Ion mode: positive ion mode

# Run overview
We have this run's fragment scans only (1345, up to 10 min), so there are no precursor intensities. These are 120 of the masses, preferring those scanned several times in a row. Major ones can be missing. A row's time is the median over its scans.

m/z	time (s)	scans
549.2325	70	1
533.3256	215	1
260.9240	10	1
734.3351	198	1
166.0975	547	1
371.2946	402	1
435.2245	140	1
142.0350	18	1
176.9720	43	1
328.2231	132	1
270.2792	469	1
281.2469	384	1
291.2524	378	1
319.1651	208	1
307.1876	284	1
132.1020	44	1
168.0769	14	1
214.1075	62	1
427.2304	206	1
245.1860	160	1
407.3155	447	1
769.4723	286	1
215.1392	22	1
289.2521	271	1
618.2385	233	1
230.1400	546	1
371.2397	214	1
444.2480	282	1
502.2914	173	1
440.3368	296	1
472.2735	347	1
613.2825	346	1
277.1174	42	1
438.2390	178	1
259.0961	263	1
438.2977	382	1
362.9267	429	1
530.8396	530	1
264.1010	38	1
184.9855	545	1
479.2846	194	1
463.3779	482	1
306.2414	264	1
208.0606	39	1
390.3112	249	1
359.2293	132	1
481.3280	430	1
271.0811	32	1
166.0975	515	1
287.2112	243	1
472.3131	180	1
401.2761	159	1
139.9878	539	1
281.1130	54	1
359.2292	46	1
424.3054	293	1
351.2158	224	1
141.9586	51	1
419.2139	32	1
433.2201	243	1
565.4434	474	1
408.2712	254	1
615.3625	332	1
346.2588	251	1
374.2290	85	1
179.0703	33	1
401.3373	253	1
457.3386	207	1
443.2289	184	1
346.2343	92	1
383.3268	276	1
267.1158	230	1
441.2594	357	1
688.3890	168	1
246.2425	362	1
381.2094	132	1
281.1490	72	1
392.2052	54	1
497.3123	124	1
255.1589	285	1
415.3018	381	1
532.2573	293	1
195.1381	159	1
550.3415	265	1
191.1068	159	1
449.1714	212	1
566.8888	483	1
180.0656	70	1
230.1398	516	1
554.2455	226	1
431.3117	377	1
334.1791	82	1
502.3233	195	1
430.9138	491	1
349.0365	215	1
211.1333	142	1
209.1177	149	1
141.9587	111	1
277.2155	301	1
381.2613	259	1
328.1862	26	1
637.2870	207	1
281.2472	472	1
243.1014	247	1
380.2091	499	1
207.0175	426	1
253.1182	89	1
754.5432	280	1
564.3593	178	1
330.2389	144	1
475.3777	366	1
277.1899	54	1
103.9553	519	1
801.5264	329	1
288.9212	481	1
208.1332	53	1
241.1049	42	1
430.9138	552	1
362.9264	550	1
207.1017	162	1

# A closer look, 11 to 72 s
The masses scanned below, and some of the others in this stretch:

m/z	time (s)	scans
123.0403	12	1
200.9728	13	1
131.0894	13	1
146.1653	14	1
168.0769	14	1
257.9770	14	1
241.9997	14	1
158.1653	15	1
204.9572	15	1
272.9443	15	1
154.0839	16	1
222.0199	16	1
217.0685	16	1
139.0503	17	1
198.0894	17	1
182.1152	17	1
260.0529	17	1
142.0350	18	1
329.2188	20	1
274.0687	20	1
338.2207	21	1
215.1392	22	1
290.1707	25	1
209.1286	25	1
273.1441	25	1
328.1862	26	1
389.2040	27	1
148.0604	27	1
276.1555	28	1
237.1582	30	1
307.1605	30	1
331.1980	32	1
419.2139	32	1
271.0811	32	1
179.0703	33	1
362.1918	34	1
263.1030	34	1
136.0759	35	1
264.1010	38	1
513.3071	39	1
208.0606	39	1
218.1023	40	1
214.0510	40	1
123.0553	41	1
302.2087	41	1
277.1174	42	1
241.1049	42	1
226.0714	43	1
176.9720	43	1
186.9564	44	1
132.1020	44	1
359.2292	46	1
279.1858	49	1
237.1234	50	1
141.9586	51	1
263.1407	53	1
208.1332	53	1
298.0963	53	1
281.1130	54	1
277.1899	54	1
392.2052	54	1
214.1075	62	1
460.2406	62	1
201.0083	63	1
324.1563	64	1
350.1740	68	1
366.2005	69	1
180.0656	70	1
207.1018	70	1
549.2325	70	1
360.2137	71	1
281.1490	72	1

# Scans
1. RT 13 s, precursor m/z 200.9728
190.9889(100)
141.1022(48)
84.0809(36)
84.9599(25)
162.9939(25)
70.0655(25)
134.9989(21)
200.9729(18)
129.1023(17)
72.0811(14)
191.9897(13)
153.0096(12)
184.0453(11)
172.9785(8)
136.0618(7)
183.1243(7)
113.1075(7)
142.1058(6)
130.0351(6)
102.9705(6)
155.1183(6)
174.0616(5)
Likely inorganic or metal-containing ion. A better scan would help confirm this.

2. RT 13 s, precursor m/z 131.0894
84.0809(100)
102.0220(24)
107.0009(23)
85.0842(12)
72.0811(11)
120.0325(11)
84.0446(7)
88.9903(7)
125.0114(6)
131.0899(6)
C6H12NO2+; most likely C6H11NO2 as [M+H]+. No structure assigned. Class: Carboxylic acids and derivatives. The selected precursor is its M+1 isotope peak.

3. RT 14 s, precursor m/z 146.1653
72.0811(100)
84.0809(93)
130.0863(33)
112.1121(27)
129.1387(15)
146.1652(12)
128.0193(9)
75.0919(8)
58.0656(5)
Likely spermidine, NCCCCNCCCN (C7H19N3, [M+H]+). Much of the strong signal is not assigned to this ion.

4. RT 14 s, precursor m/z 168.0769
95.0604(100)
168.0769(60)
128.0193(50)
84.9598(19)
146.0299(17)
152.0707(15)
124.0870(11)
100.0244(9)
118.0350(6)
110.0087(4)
Likely Spinacine, O=C(O)C1Cc2[nH]cnc2CN1 (C7H9N3O2, [M+H]+).
Candidates for C7H9N3O2 [M+H]+, with the chance of each: Spinacine, O=C(O)C1Cc2[nH]cnc2CN1: 83%; none of these: 17%
Assigned peaks: m/z 95.0604 C5H7N2+ loss of C2H3NO2; m/z 124.0870 C6H10N3+ loss of CO2; m/z 168.0769 C7H10N3O2+ precursor

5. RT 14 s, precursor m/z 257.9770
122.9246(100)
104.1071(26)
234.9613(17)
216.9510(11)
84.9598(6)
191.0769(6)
Likely inorganic or metal-containing ion. A better scan would help confirm this.

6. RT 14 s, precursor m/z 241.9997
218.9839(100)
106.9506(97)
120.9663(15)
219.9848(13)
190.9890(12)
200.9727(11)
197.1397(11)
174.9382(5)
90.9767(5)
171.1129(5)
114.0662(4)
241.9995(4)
Likely inorganic or metal-containing ion. A better scan would help confirm this.

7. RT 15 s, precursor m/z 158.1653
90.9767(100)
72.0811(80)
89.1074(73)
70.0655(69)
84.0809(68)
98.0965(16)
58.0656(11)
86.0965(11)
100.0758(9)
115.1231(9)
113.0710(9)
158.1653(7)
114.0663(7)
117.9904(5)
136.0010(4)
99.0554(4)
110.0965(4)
C8H20N3+; most likely C8H19N3 as [M+H]+. No structure assigned. Class: Organonitrogen compounds.
Candidates for C8H19N3 [M+H]+, with the chance of each: NCC=CCNCCCCN (in silico): 12%; CNCCCNCC=CCN (in silico): 3%; none of these: 85%
Assigned peaks: m/z 58.0656 C3H8N+; m/z 70.0655 C4H8N+ loss of C4H12N2; m/z 72.0811 C4H10N+ loss of C4H10N2; m/z 84.0809 C5H10N+ loss of C3H10N2; m/z 86.0965 C5H12N+ loss of C3H8N2; m/z 89.1074 C4H13N2+ loss of C4H7N; m/z 98.0965 C6H12N+ loss of C2H8N2; m/z 115.1231 C6H15N2+ loss of C2H5N; m/z 158.1653 C8H20N3+ precursor

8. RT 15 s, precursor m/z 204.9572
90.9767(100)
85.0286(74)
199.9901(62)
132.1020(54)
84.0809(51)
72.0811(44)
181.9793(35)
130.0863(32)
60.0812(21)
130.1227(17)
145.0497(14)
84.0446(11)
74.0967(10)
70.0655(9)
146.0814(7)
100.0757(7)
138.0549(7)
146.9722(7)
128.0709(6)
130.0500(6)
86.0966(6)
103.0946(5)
Likely inorganic or metal-containing ion. A better scan would help confirm this.

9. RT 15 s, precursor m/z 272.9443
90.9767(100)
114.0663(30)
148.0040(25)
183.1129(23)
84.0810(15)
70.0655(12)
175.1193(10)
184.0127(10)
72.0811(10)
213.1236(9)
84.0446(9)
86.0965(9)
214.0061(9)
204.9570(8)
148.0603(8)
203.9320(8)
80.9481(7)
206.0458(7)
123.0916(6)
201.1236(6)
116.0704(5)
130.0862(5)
Likely inorganic or metal-containing ion. A better scan would help confirm this.

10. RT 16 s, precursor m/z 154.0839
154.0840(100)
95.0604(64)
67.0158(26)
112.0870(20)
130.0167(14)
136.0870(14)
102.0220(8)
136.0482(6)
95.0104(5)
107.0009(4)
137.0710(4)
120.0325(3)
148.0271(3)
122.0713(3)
Composition C6H13NNaO2+; not identified further. Another ion of the same compound would help confirm this.

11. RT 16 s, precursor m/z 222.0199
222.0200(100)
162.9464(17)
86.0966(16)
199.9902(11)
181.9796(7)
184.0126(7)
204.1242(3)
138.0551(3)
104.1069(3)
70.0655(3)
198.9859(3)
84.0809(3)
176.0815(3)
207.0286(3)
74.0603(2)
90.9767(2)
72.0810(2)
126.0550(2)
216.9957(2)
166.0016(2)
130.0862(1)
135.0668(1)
Tentative composition C5H13KNO4S+. The call may need more than this one scan.

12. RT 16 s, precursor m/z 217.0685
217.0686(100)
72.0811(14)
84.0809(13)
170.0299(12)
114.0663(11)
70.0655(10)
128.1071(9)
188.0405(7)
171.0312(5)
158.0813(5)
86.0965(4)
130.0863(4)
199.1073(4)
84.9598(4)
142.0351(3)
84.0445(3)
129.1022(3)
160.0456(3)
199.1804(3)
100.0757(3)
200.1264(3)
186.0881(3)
Small ions: 84.0445 C4H6NO+, 70.0655 C4H8N+. Often a marker: 84.0445 (glutamate or glutamine fragment), 70.0655 (proline immonium); isomers are possible.

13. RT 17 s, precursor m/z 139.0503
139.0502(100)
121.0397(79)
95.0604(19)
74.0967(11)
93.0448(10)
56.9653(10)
Likely Urocanic acid, O=C(O)C=Cc1cnc[nH]1 (C6H6N2O2, [M+H]+). Class: Azoles.
Candidates for C6H6N2O2 [M+H]+, with the chance of each: Urocanic acid, O=C(O)C=Cc1cnc[nH]1: 89%; 2-(1H-pyrimidin-6-ylidene)acetic acid, O=C(O)C=C1C=CN=CN1: 4%; none of these: 7%
Assigned peaks: m/z 93.0448 C5H5N2+ loss of CH2O2; m/z 95.0604 C5H7N2+ loss of CO2; m/z 121.0397 C6H5N2O+ loss of H2O; m/z 139.0502 C6H7N2O2+ precursor

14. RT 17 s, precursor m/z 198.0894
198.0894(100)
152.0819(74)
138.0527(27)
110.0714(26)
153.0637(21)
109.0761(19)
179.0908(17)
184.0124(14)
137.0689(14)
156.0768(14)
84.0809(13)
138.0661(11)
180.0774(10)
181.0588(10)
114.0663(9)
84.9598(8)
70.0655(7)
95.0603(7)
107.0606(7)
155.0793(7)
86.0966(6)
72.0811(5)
Tentative composition C6H17NO4P+. A better scan would help confirm this.

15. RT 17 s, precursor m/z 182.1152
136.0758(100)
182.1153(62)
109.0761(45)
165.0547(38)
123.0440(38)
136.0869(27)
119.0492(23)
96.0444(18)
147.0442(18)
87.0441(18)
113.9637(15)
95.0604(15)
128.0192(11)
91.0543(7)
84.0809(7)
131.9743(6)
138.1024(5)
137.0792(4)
Tentative composition C8H17NNaO2+. A better scan would help confirm this. Much of the strong signal is not assigned to this ion.

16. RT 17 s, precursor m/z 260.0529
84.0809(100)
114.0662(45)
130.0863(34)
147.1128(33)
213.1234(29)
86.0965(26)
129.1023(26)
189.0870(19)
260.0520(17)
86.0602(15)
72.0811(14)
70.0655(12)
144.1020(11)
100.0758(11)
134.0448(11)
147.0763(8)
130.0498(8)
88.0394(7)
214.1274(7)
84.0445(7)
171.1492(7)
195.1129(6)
Tentative composition C8H15KNO6+. Another ion of the same compound would help confirm this.
Assigned peaks: m/z 70.0655 C4H8N+; m/z 72.0811 C4H10N+; m/z 84.0445 C4H6NO+; m/z 84.0809 C5H10N+; m/z 86.0602 C4H8NO+; m/z 86.0965 C5H12N+; m/z 88.0394 C3H6NO2+; m/z 100.0758 C5H10NO+; m/z 130.0498 C5H8NO3+; m/z 130.0863 C6H12NO2+; m/z 134.0448 C4H8NO4+; m/z 260.0520 C8H15KNO6+ precursor

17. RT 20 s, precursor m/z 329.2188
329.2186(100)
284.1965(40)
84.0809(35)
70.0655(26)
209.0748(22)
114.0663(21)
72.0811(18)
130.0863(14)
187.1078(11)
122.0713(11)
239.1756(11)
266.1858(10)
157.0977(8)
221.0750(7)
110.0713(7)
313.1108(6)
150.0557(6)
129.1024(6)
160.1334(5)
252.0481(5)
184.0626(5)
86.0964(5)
Composition C15H29N4O4+; not identified further. Class: Carboxylic acids and derivatives. A better scan would help confirm this.
Candidates for C15H28N4O4 [M+H]+, with the chance of each: NC(CCCCN=CCC=NCCCCC(N)C(=O)O)C(=O)O (in silico): 11%; NC(CCCCN1C=CN(CCCCC(N)C(=O)O)C1)C(=O)O: 7%; CC(C=NCCCCC(N)C(=O)O)=NCCCCC(N)C(=O)O (in silico): 4%; none of these: 78%
Assigned peaks: m/z 70.0655 C4H8N+; m/z 72.0811 C4H10N+; m/z 84.0809 C5H10N+; m/z 86.0964 C5H12N+; m/z 110.0713 C5H8N3+; m/z 114.0663 C4H8N3O+; m/z 122.0713 C6H8N3+; m/z 129.1024 C6H13N2O+; m/z 130.0863 C6H12NO2+; m/z 150.0557 C8H8NO2+; m/z 157.0977 C7H13N2O2+; m/z 160.1334 C8H18NO2+; m/z 187.1078 C8H15N2O3+; m/z 239.1756 C13H23N2O2+ loss of C2H6N2O2; m/z 266.1858 C14H24N3O2+ loss of CH5NO2; m/z 284.1965 C14H26N3O3+ loss of CH3NO; m/z 329.2186 C15H29N4O4+ precursor

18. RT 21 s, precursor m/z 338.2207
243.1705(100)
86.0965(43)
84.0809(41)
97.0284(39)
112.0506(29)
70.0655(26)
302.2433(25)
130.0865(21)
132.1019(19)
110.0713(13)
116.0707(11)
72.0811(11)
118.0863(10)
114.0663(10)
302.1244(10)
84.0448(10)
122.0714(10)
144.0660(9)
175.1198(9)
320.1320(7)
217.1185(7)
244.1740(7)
Mass differences fit HCl to 302.2433. Small ions: 130.0865 C6H12NO2+, 118.0863 C5H12NO2+, 116.0707 C5H10NO2+, 114.0663 C4H8N3O+, 112.0506 C4H6N3O+, 110.0713 C5H8N3+, 86.0965 C5H12N+, 84.0809 C5H10N+, 84.0448 C4H6NO+, 72.0811 C4H10N+, 70.0655 C4H8N+. Often a marker: 86.0965 (leucine or isoleucine immonium), 84.0809 (lysine or pipecolate immonium), 70.0655 (proline immonium); isomers are possible.

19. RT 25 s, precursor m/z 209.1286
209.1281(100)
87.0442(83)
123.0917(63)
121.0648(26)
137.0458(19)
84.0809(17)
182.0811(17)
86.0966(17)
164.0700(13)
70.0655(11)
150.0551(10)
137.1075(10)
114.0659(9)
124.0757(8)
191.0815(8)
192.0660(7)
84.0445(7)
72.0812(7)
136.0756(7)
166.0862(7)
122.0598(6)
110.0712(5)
Tentative composition C11H17N2O2+.
Assigned peaks: m/z 70.0655 C4H8N+; m/z 72.0812 C4H10N+; m/z 84.0445 C4H6NO+; m/z 84.0809 C5H10N+; m/z 86.0966 C5H12N+; m/z 87.0442 C4H7O2+; m/z 121.0648 C8H9O+ loss of C3H8N2O; m/z 122.0598 C7H8NO+ loss of C4H9NO; m/z 123.0917 C7H11N2+ loss of C4H6O2; m/z 124.0757 C7H10NO+ loss of C4H7NO; m/z 136.0756 C8H10NO+ loss of C3H7NO; m/z 137.1075 C8H13N2+ loss of C3H4O2; m/z 150.0551 C8H8NO2+ loss of C3H9N; m/z 164.0700 C9H10NO2+ loss of C2H7N; m/z 166.0862 C9H12NO2+ loss of C2H5N; m/z 209.1281 C11H17N2O2+ precursor

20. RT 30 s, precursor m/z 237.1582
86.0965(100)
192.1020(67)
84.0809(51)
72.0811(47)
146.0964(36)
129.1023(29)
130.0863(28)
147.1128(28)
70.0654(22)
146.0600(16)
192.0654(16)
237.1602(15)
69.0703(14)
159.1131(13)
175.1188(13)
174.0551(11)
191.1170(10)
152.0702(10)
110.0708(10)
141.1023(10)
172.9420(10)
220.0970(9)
C13H21N2O2+; most likely C13H20N2O2 as [M+H]+. No structure assigned. A better scan would help confirm this.
Candidates for C13H20N2O2 [M+H]+, with the chance of each: N-(4-aminobutyl)-3-(4-hydroxyphenyl)propanimidic acid, NCCCCNC(=O)CCc1ccc(O)cc1: 39%; N-(4-aminobutyl)-3-(2-hydroxyphenyl)propanamide, NCCCCNC(=O)CCc1ccccc1O: 3%; none of these: 58%
Assigned peaks: m/z 69.0703 C5H9+; m/z 70.0654 C4H8N+; m/z 72.0811 C4H10N+; m/z 84.0809 C5H10N+; m/z 86.0965 C5H12N+; m/z 129.1023 C6H13N2O+; m/z 130.0863 C6H12NO2+; m/z 141.1023 C7H13N2O+ loss of C6H8O; m/z 146.0964 C10H12N+ loss of C3H9NO2; m/z 147.1128 C6H15N2O2+ loss of C7H6; m/z 152.0702 C8H10NO2+ loss of C5H11N; m/z 159.1131 C7H15N2O2+ loss of C6H6; m/z 192.1020 C11H14NO2+ loss of C2H7N; m/z 237.1602 C13H21N2O2+ precursor

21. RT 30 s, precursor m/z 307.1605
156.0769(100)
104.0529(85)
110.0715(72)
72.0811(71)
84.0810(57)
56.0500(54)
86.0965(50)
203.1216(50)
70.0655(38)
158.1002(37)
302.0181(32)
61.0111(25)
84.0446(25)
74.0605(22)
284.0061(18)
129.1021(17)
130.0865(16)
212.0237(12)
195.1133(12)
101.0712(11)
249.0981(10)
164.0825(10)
Small ions: 130.0865 C6H12NO2+, 101.0712 C4H9N2O+, 86.0965 C5H12N+, 84.0810 C5H10N+, 84.0446 C4H6NO+, 74.0605 C3H8NO+, 72.0811 C4H10N+, 70.0655 C4H8N+, 56.0500 C3H6N+. Often a marker: 86.0965 (leucine or isoleucine immonium), 84.0810 (lysine or pipecolate immonium), 84.0446 (glutamate or glutamine fragment); isomers are possible.

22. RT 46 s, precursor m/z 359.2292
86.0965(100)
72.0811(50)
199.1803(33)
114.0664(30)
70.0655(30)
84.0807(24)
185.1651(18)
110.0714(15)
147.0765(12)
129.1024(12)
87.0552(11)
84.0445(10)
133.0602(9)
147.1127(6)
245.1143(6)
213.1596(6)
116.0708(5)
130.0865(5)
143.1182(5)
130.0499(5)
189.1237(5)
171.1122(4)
C16H31N4O5+; most likely C16H30N4O5 as [M+H]+. No structure assigned. Class: Polypeptides. A better scan would help confirm this.
Assigned peaks: m/z 70.0655 C4H8N+; m/z 72.0811 C4H10N+; m/z 84.0445 C4H6NO+; m/z 84.0807 C5H10N+; m/z 86.0965 C5H12N+; m/z 87.0552 C3H7N2O+; m/z 110.0714 C5H8N3+; m/z 114.0664 C4H8N3O+; m/z 129.1024 C6H13N2O+; m/z 130.0499 C5H8NO3+; m/z 130.0865 C6H12NO2+; m/z 133.0602 C4H9N2O3+; m/z 143.1182 C7H15N2O+; m/z 147.0765 C5H11N2O3+; m/z 147.1127 C6H15N2O2+; m/z 171.1122 C8H15N2O2+; m/z 185.1651 C10H21N2O+; m/z 189.1237 C8H17N2O3+; m/z 199.1803 C11H23N2O+; m/z 213.1596 C11H21N2O2+; m/z 245.1143 C10H17N2O5+

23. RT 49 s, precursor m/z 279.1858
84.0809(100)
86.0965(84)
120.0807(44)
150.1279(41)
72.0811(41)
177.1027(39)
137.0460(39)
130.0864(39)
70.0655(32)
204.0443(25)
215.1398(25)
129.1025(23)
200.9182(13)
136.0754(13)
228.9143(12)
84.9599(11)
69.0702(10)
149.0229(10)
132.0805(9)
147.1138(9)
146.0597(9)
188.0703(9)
Small ions: 132.0805 C9H10N+, 130.0864 C6H12NO2+, 129.1025 C6H13N2O+, 120.0807 C8H10N+, 86.0965 C5H12N+, 84.0809 C5H10N+, 72.0811 C4H10N+, 70.0655 C4H8N+, 69.0702 C5H9+. Often a marker: 120.0807 (phenylalanine immonium), 86.0965 (leucine or isoleucine immonium), 84.0809 (lysine or pipecolate immonium); isomers are possible. Tentative formulas, best first: C19H23N2+, score 0.41.

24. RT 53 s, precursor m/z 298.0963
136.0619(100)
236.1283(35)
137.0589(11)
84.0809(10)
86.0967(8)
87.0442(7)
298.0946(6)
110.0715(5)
Likely 5'-methylthioadenosine, CSCC1OC(n2cnc3c(N)ncnc32)C(O)C1O or a close isomer (C11H15N5O3S, [M+H]+).
Candidates for C11H15N5O3S [M+H]+, with the chance of each: 5'-methylthioadenosine, CSCC1OC(n2cnc3c(N)ncnc32)C(O)C1O: 36%; none of these: 64%
Assigned peaks: m/z 84.0809 C5H10N+; m/z 86.0967 C5H12N+; m/z 87.0442 C4H7O2+; m/z 110.0715 C5H8N3+; m/z 136.0619 C5H6N5+; m/z 137.0589 C8H9O2+; m/z 298.0946 C11H16N5O3S+ precursor

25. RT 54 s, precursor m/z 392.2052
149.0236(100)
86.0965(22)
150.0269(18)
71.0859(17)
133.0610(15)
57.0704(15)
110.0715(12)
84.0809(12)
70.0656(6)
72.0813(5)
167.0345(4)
Small ions: 86.0965 C5H12N+, 84.0809 C5H10N+, 71.0859 C5H11+, 70.0656 C4H8N+, 57.0704 C4H9+. Often a marker: 86.0965 (leucine or isoleucine immonium); isomers are possible.

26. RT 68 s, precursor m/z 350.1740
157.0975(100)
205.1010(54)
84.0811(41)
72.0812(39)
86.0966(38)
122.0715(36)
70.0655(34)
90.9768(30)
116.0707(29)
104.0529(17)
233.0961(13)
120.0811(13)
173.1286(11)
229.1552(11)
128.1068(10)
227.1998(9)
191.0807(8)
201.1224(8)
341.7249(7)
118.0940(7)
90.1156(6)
Small ions: 157.0975 C7H13N2O2+, 120.0811 C8H10N+, 116.0707 C5H10NO2+, 86.0966 C5H12N+, 84.0811 C5H10N+, 72.0812 C4H10N+, 70.0655 C4H8N+. Often a marker: 86.0966 (leucine or isoleucine immonium), 84.0811 (lysine or pipecolate immonium), 70.0655 (proline immonium); isomers are possible. Tentative formulas, best first: C14H28N3O5S+, score 0.18.

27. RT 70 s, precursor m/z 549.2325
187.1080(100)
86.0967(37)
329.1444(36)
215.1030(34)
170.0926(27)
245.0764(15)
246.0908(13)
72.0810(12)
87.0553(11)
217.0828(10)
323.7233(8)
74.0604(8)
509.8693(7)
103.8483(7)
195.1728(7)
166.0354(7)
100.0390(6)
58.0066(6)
Small ions: 100.0390 C4H6NO2+, 87.0553 C3H7N2O+, 86.0967 C5H12N+, 74.0604 C3H8NO+, 72.0810 C4H10N+. Often a marker: 86.0967 (leucine or isoleucine immonium); isomers are possible.

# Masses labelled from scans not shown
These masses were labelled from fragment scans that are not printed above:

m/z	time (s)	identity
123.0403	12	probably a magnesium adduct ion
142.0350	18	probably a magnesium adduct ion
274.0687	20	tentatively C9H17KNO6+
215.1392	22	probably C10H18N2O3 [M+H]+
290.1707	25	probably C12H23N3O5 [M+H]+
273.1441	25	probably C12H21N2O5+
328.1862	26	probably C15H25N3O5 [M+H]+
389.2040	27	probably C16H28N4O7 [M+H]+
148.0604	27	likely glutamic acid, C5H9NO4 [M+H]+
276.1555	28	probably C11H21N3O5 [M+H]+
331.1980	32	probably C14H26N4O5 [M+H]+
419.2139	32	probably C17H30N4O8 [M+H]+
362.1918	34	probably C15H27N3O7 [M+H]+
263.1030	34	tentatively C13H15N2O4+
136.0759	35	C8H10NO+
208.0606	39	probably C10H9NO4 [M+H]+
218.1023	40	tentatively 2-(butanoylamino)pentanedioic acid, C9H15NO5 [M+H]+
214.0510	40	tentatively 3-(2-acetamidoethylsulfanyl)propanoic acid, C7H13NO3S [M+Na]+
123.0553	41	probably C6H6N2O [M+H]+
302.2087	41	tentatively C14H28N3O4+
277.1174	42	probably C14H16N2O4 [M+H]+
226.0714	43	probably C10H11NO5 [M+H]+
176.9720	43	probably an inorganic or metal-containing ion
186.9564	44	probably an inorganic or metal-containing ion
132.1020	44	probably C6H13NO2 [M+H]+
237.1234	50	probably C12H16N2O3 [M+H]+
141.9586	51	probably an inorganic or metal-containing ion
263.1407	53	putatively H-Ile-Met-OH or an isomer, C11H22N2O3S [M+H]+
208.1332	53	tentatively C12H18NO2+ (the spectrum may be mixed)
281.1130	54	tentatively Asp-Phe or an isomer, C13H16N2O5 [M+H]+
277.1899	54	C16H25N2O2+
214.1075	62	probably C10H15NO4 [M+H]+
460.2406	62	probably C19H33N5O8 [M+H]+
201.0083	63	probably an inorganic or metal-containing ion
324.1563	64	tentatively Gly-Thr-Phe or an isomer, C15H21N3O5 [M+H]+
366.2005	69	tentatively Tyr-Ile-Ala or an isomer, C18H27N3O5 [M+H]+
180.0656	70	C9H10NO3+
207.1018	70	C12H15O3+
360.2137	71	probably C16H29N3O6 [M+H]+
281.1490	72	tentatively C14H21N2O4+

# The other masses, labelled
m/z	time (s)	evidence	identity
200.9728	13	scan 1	probably an inorganic or metal-containing ion
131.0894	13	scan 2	perhaps an isotope peak of C6H12NO2+
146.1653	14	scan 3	likely spermidine, C7H19N3 [M+H]+ (the spectrum may be mixed)
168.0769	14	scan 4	likely Spinacine, C7H9N3O2 [M+H]+
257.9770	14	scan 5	probably an inorganic or metal-containing ion
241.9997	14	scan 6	probably an inorganic or metal-containing ion
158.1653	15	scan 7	probably C8H19N3 [M+H]+
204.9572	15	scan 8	probably an inorganic or metal-containing ion
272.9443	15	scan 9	probably an inorganic or metal-containing ion
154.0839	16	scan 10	probably C6H13NNaO2+
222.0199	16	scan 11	tentatively C5H13KNO4S+
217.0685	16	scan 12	unassigned
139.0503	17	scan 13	likely Urocanic acid, C6H6N2O2 [M+H]+
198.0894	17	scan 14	tentatively C6H17NO4P+
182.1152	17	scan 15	tentatively C8H17NNaO2+ (the spectrum may be mixed)
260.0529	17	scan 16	tentatively C8H15KNO6+
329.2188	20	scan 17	probably C15H29N4O4+
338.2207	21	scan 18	unassigned
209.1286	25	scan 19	tentatively C11H17N2O2+
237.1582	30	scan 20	probably C13H20N2O2 [M+H]+
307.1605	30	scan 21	unassigned
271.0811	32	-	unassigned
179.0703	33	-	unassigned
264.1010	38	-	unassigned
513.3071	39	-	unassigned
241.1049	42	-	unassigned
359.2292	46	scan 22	probably C16H30N4O5 [M+H]+
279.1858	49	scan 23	unassigned
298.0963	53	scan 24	likely 5'-methylthioadenosine or an isomer, C11H15N5O3S [M+H]+
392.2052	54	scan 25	unassigned
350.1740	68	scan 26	unassigned
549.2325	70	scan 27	unassigned